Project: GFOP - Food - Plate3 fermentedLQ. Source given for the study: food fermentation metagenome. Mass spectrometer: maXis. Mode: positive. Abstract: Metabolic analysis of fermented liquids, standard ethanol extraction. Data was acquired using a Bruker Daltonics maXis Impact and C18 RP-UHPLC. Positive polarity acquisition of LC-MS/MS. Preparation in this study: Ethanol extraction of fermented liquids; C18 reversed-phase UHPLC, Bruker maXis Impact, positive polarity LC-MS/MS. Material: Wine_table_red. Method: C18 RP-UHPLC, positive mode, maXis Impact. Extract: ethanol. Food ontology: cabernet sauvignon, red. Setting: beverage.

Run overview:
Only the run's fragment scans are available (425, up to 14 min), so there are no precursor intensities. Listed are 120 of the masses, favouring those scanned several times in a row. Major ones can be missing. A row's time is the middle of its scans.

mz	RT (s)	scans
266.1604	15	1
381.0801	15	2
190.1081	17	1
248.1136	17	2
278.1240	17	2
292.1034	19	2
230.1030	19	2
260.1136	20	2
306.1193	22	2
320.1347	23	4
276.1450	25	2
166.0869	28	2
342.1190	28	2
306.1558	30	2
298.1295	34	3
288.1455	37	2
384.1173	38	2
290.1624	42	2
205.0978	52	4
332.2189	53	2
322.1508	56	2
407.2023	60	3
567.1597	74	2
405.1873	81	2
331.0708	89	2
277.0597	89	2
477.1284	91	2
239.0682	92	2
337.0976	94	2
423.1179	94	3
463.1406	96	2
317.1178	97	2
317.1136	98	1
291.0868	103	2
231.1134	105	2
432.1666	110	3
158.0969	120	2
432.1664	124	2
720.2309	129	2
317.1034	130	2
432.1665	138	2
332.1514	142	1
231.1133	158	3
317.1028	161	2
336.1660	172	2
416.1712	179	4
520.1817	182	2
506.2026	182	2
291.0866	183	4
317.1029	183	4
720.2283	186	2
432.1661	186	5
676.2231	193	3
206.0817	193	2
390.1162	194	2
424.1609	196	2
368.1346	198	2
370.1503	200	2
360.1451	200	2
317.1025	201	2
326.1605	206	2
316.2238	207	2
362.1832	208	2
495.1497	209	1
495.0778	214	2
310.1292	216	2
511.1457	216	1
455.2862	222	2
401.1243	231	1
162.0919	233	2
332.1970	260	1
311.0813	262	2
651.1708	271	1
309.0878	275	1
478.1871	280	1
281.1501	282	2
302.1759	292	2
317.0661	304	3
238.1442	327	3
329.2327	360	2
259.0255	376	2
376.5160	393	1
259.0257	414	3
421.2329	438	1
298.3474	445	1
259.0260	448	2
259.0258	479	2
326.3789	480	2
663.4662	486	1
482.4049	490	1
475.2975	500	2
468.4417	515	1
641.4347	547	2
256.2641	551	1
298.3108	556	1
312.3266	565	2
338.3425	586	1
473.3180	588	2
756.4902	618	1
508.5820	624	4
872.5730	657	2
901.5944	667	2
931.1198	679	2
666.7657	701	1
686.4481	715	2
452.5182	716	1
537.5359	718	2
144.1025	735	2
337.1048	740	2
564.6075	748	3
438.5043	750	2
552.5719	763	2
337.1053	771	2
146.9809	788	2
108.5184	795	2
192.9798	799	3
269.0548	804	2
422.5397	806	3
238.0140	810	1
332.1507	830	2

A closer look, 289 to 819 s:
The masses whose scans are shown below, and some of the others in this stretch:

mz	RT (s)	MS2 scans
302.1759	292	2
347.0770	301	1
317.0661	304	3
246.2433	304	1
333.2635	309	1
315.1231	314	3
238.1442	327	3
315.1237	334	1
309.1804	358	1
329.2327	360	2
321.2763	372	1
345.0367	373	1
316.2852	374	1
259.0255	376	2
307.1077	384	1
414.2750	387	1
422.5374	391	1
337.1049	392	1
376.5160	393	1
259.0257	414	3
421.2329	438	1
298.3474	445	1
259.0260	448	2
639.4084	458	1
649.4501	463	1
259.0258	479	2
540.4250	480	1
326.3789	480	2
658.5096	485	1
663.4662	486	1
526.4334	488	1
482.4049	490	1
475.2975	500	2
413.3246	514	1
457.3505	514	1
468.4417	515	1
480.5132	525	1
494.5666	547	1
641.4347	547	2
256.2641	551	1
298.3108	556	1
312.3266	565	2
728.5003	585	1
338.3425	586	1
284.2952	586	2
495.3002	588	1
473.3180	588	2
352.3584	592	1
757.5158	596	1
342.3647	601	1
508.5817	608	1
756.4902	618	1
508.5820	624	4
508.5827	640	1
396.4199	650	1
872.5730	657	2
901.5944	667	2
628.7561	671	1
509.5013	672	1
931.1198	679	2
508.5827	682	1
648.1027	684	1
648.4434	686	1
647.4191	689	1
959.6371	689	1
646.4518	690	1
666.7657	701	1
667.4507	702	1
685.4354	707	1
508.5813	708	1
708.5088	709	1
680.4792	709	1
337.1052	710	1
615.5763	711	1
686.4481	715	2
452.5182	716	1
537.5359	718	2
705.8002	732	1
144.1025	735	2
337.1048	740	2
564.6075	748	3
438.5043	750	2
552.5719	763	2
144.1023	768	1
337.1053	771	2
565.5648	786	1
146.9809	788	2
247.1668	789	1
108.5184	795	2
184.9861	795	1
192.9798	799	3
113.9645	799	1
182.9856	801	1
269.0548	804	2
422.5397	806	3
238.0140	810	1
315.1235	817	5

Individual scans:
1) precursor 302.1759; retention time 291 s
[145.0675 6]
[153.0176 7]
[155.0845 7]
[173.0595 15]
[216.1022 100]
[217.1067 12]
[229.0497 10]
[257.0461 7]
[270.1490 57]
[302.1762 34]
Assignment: Losses from the precursor: CH4O to 270.1490. Formula candidates: C18H24NO3+ 0.71. If right, neutral C18H23NO3, [M+H]+. If C18H24NO3+: fragments: 270.1490 C17H20NO2+, 216.1022 C13H14NO2+, 173.0595 C11H9O2+.

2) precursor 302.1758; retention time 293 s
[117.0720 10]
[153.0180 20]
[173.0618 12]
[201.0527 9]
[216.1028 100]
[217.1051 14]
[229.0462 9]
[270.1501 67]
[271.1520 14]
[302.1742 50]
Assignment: Losses from the precursor: CH4O to 270.1501. Formula candidates: C18H24NO3+ 0.21. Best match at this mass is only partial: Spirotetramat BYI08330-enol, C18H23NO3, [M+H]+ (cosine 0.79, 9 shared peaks).

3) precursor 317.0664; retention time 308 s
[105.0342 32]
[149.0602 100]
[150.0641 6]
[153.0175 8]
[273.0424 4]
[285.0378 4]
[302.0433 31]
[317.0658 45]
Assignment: Ion formula C16H13O7+; adduct and structure open. A better scan would help confirm this.
Peak formulas, by exact mass: 105.0342 = C7H5O+ | 149.0602 = C9H9O2+ | 302.0433 = C15H10O7+• | 317.0658 = precursor

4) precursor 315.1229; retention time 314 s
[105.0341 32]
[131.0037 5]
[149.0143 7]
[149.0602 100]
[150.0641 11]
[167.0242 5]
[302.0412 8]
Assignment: Tentatively Diethylene glycol dibenzoate, O=C(OCCOCCOC(=O)c1ccccc1)c1ccccc1 (C18H18O5, [M+H]+).
Chance of each structure for C18H18O5 [M+H]+: 0.69 Diethylene glycol dibenzoate, O=C(OCCOCCOC(=O)c1ccccc1)c1ccccc1 | 0.31 not listed
Peak formulas, by exact mass: 105.0341 = C7H5O+ | 149.0602 = C9H9O2+

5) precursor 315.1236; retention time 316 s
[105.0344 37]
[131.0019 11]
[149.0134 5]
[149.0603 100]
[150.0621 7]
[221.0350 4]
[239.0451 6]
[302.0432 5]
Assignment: Tentatively Diethylene glycol dibenzoate, O=C(OCCOCCOC(=O)c1ccccc1)c1ccccc1 (C18H18O5, [M+H]+).
Chance of each structure for C18H18O5 [M+H]+: 0.69 Diethylene glycol dibenzoate, O=C(OCCOCCOC(=O)c1ccccc1)c1ccccc1 | 0.31 not listed
Peak formulas, by exact mass: 105.0344 = C7H5O+ | 149.0603 = C9H9O2+

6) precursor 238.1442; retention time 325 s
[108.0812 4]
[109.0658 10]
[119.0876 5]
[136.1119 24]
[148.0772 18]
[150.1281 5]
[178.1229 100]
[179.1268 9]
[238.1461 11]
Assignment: C13H20NO3+; most likely C13H19NO3 as [M+H]+. No structure assigned.
Peak formulas, by exact mass: 108.0812 = C7H10N+ | 109.0658 = C7H9O+ | 136.1119 = C9H14N+ | 150.1281 = C10H16N+ | 178.1229 = C11H16NO+ | 238.1461 = precursor

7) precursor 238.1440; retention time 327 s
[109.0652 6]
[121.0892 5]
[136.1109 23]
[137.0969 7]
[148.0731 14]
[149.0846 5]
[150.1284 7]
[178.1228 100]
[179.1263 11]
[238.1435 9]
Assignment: C13H20NO3+; most likely C13H19NO3 as [M+H]+. No structure assigned.
Peak formulas, by exact mass: 109.0652 = C7H9O+ | 137.0969 = C9H13O+ | 150.1284 = C10H16N+ | 178.1228 = C11H16NO+ | 238.1435 = precursor

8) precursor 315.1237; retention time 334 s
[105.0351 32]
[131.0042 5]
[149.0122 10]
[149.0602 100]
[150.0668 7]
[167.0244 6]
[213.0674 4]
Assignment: Tentatively Diethylene glycol dibenzoate, O=C(OCCOCCOC(=O)c1ccccc1)c1ccccc1 (C18H18O5, [M+H]+).
Chance of each structure for C18H18O5 [M+H]+: 0.69 Diethylene glycol dibenzoate, O=C(OCCOCCOC(=O)c1ccccc1)c1ccccc1 | 0.31 not listed
Peak formulas, by exact mass: 149.0602 = C9H9O2+

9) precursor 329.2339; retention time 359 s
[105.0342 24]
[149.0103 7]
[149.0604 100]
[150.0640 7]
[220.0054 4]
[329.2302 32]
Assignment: C18H33O5+; most likely C18H32O5 as [M+H]+. No structure assigned. A better scan would help confirm this.
Peak formulas, by exact mass: 105.0342 = C7H5O+ | 149.0604 = C9H9O2+ | 329.2302 = precursor

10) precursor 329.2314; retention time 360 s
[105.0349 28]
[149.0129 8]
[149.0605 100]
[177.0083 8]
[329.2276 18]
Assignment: Ion formula probably C18H33O5+. A better scan would help confirm this.
Peak formulas, by exact mass: 149.0605 = C9H9O2+

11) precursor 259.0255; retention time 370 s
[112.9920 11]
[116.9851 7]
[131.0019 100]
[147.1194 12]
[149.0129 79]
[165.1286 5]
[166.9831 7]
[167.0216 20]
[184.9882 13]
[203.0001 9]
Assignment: Reads as metal adduct ion.

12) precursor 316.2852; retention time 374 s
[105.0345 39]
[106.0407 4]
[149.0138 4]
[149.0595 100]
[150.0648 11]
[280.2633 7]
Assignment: Ion formula probably C18H38NO3+.

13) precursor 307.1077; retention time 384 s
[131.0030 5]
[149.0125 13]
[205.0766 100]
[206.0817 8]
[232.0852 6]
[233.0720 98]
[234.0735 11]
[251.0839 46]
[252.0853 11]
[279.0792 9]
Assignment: C18H15N2O3+; most likely C18H14N2O3 as [M+H]+. No structure assigned.
Peak formulas, by exact mass: 205.0766 = C14H9N2+ | 233.0720 = C15H9N2O+

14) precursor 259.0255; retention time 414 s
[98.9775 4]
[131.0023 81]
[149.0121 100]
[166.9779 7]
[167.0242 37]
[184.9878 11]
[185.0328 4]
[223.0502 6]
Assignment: Reads as metal adduct ion.

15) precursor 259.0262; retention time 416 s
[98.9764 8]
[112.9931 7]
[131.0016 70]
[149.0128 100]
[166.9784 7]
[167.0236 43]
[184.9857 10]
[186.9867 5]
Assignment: Reads as metal adduct ion.

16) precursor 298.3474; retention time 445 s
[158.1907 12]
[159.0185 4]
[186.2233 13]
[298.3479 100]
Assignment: Ion formula C20H44N+; adduct and structure open.

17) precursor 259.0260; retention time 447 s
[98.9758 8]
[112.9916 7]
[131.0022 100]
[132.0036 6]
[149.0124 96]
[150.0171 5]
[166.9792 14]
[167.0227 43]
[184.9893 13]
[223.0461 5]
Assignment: Reads as metal adduct ion.

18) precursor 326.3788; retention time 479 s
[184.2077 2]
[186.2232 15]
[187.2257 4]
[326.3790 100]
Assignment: [M]+ of C22H48N; a weak lead is Didecyl-dimethylammonium, CCCCCCCCCC[N+](C)(C)CCCCCCCCCC or something close to it. A better scan would help confirm this.
Peak formulas, by exact mass: 186.2232 = C12H28N+ | 326.3790 = precursor

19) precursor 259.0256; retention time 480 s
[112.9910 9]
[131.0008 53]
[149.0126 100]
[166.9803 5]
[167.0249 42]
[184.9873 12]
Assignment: Reads as metal adduct ion.

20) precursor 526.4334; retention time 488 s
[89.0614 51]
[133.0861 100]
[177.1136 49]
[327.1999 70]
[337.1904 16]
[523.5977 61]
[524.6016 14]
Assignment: Ion formula probably C27H60NO8+. This spectrum alone may not be enough to confirm it.

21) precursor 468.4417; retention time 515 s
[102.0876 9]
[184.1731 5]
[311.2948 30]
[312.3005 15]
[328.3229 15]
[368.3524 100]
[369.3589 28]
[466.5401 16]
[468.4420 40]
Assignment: [M+H]+ of C29H57NO3; a weak lead is CCCCCCCCCCCCCCCCCC(=O)OCCN1C(C)(C)CC(O)CC1(C)C or something close to it.
Peak formulas, by exact mass: 311.2948 = C20H39O2+ | 328.3229 = C20H42NO2+ | 368.3524 = C23H46NO2+ | 468.4420 = precursor

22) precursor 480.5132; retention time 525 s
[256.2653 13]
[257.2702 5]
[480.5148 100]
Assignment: Ion formula probably C32H66NO+.
Peak formulas, by exact mass: 256.2653 = C16H34NO+ | 480.5148 = precursor

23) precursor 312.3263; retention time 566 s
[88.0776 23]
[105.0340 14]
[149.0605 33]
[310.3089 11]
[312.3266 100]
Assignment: Ion formula C20H42NO+; adduct and structure open. A better scan would help confirm this.

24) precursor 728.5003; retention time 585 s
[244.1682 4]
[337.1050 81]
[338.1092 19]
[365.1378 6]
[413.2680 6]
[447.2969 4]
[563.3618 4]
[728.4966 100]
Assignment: Formula candidates: C36H76NO9P2+ 0.20.

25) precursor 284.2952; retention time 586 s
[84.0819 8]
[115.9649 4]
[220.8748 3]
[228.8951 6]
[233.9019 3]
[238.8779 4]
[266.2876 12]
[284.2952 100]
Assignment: Ion formula C18H38NO+; adduct and structure open. A better scan would help confirm this.

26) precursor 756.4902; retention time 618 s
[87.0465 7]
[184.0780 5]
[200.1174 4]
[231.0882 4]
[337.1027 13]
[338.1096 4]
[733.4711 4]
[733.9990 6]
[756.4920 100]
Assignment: C40H70NO12+; most likely C40H69NO12 as [M+H]+. No structure assigned.

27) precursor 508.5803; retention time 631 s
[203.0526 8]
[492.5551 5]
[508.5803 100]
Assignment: Ion formula probably C35H74N+. A better scan would help confirm this.

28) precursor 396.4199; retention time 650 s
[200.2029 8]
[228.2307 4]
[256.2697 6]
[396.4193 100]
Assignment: Ion formula probably C26H54NO+. A better scan would help confirm this.

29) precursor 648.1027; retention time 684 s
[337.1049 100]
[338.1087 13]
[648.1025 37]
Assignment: Formula candidates: C23H31NNaO15S2+ 0.55. If right, neutral C23H31NO15S2, [M+Na]+.

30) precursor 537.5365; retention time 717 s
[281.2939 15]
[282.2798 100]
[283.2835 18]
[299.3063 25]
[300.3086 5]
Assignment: Ion formula probably C34H69N2O2+. This spectrum alone may not be enough to confirm it.
Chance of each structure for C34H68N2O2 [M+H]+: 0.48 N-[2-(hexadecanoylamino)ethyl]hexadecanamide, CCCCCCCCCCCCCCCC(=O)NCCNC(=O)CCCCCCCCCCCCCCC | 0.52 not listed
Peak formulas, by exact mass: 282.2798 = C18H36NO+ | 299.3063 = C18H39N2O+

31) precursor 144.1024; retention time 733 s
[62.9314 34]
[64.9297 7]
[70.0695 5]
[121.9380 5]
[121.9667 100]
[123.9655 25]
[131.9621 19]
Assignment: Reads as inorganic or metal-containing ion.

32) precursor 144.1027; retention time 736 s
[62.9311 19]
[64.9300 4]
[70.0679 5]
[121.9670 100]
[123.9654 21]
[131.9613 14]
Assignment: Reads as inorganic or metal-containing ion.

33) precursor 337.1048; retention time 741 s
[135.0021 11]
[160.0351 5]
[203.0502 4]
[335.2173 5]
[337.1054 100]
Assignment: Ion formula probably C18H18NaO5+.

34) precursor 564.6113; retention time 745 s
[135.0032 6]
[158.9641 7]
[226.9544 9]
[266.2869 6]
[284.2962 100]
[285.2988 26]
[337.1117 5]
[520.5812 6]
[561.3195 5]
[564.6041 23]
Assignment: Ion formula probably C38H78NO+.
Peak formulas, by exact mass: 284.2962 = C18H38NO+ | 520.5812 = C36H74N+ | 564.6041 = precursor

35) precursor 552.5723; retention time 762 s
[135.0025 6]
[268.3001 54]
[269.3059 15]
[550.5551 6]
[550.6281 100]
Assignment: Ion formula probably C36H74NO2+.

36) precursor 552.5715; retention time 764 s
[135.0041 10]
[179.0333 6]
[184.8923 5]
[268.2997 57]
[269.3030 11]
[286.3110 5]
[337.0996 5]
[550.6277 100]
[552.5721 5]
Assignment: Ion formula probably C36H74NO2+. Some main peaks are unassigned, so the spectrum may be mixed.

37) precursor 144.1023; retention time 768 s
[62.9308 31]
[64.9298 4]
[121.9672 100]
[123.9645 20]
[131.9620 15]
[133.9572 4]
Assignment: Reads as inorganic or metal-containing ion.

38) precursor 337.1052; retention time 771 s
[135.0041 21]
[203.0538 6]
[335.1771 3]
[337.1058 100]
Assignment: Ion formula probably C18H18NaO5+. A better scan would help confirm this.

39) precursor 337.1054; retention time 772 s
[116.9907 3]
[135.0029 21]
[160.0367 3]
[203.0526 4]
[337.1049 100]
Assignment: Ion formula probably C18H18NaO5+.

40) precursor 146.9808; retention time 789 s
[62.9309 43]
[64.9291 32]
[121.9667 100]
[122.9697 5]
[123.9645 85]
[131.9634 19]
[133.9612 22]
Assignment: Reads as inorganic or metal-containing ion.

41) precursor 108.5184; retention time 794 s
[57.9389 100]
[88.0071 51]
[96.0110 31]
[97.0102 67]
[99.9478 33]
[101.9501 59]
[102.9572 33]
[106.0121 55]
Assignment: Reads as inorganic or metal-containing ion. A better scan would help confirm this.

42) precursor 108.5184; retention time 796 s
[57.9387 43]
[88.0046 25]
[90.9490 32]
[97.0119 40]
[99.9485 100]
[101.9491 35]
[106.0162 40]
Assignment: Reads as inorganic or metal-containing ion. A better scan would help confirm this.

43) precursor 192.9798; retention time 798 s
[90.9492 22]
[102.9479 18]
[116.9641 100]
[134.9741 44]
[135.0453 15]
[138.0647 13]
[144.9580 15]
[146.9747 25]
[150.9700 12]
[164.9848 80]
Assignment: Reads as inorganic or metal-containing ion.

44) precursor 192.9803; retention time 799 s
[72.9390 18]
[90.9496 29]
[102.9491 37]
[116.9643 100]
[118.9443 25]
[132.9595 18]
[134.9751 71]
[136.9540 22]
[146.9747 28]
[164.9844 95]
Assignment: Reads as inorganic or metal-containing ion.

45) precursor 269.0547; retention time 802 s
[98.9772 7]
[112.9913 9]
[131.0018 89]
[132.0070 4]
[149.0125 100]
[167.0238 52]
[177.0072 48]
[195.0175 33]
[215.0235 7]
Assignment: Reads as metal adduct ion.

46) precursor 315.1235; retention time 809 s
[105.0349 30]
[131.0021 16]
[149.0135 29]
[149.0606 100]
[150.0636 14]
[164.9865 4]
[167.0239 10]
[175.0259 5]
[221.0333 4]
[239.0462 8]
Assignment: Likely Diethylene glycol dibenzoate, O=C(OCCOCCOC(=O)c1ccccc1)c1ccccc1 (C18H18O5, [M+H]+). A better scan would help confirm this.
Chance of each structure for C18H18O5 [M+H]+: 0.76 Diethylene glycol dibenzoate, O=C(OCCOCCOC(=O)c1ccccc1)c1ccccc1 | 0.24 not listed
Peak formulas, by exact mass: 149.0606 = C9H9O2+

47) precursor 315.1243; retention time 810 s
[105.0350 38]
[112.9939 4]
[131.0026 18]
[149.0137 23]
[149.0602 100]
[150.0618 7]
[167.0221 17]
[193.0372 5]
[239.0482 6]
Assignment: Ion formula probably C18H19O5+. A better scan would help confirm this.
Chance of each structure for C18H18O5 [M+H]+: 0.38 Diethylene glycol dibenzoate, O=C(OCCOCCOC(=O)c1ccccc1)c1ccccc1 | 0.62 not listed
Peak formulas, by exact mass: 149.0602 = C9H9O2+

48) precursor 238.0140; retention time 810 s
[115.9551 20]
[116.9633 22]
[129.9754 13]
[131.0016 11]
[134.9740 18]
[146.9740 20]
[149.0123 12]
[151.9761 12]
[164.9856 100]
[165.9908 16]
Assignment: Reads as inorganic or metal-containing ion.

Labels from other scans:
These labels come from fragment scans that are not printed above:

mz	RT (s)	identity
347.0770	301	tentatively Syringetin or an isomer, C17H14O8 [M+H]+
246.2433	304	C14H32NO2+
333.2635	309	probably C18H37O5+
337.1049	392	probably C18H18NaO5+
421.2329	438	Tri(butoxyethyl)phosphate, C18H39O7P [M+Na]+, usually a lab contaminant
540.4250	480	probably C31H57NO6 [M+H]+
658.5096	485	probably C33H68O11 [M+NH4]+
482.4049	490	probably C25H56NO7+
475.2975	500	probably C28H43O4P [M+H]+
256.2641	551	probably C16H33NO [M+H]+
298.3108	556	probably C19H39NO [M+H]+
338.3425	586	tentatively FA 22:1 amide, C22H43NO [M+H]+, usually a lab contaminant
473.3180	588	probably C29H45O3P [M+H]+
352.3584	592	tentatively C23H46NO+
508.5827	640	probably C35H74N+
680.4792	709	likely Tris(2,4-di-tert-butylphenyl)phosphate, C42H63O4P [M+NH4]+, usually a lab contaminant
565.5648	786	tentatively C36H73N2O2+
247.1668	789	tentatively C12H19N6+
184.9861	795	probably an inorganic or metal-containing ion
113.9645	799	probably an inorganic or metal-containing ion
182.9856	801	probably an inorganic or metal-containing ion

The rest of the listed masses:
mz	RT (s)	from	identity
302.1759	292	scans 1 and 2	not assigned
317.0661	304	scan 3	probably C16H13O7+
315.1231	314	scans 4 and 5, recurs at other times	tentatively Diethylene glycol dibenzoate, C18H18O5 [M+H]+, usually a lab contaminant (perhaps background, or a peak's tail)
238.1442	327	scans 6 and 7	probably C13H19NO3 [M+H]+
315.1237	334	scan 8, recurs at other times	tentatively Diethylene glycol dibenzoate, C18H18O5 [M+H]+, usually a lab contaminant (perhaps background, or a peak's tail)
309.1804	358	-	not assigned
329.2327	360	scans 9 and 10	probably C18H32O5 [M+H]+
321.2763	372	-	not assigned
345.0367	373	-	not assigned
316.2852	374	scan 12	tentatively C18H38NO3+
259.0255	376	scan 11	probably a metal adduct ion
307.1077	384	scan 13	probably C18H14N2O3 [M+H]+
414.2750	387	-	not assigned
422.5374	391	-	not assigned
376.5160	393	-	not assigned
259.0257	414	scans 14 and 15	probably a metal adduct ion
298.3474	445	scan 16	probably C20H44N+
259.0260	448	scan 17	probably a metal adduct ion
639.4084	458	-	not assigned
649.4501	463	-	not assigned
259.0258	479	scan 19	probably a metal adduct ion
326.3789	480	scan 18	tentatively Didecyl-dimethylammonium or an isomer, C22H48N [M]+, usually a lab contaminant
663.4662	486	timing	probably [M+Na]+ of the molecule that gives 658.5096 (C33H68O11)
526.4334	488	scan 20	tentatively C27H60NO8+
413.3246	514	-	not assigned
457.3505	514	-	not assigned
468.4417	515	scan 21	tentatively CCCCCCCCCCCCCCCCCC(=O)OCCN1C(C)(C)CC(O)CC1(C)C or an isomer, C29H57NO3 [M+H]+, usually a lab contaminant
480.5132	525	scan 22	tentatively C32H66NO+
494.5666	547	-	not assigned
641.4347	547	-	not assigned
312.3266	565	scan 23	probably C20H42NO+
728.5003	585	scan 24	not assigned
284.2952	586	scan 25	probably C18H38NO+
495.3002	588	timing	probably [M+Na]+ of the molecule that gives 473.3180 (C29H45O3P)
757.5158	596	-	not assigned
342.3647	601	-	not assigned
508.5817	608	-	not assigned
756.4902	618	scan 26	probably C40H69NO12 [M+H]+
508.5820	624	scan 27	tentatively C35H74N+
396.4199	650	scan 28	tentatively C26H54NO+
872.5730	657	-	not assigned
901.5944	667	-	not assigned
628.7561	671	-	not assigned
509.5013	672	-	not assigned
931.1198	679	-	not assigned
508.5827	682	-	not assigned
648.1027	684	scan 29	not assigned
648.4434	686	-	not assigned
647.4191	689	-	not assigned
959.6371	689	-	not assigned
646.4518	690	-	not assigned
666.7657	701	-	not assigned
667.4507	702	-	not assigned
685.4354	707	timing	probably [M+Na]+ of the molecule that gives 680.4792 (likely Tris(2,4-di-tert-butylphenyl)phosphate), usually a lab contaminant
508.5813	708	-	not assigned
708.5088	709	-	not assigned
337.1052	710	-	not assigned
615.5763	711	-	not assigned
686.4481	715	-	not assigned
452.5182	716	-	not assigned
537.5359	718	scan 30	tentatively C34H69N2O2+
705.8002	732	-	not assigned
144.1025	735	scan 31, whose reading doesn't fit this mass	not assigned
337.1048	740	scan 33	tentatively C18H18NaO5+
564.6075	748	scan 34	tentatively C38H78NO+
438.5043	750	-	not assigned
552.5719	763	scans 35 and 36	tentatively C36H74NO2+
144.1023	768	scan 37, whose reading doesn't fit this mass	not assigned
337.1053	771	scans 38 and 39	tentatively C18H18NaO5+
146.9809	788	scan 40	probably an inorganic or metal-containing ion
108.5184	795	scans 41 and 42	probably an inorganic or metal-containing ion
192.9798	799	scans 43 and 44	probably an inorganic or metal-containing ion
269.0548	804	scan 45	probably a metal adduct ion
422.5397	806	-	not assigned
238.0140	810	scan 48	probably an inorganic or metal-containing ion
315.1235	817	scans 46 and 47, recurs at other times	likely Diethylene glycol dibenzoate, C18H18O5 [M+H]+, usually a lab contaminant (perhaps background, or a peak's tail)

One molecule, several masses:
- At 485 s, 2 masses probably come from one molecule, C33H68O11: 658.5096 [M+NH4]+ and 663.4662 [M+Na]+.
- At 588 s, 2 masses probably come from one molecule, C29H45O3P: 473.3180 [M+H]+ and 495.3002 [M+Na]+.
- At 709 s, 2 masses probably come from one molecule, likely Tris(2,4-di-tert-butylphenyl)phosphate (C42H63O4P), usually a lab contaminant: 680.4792 [M+NH4]+ and 685.4354 [M+Na]+.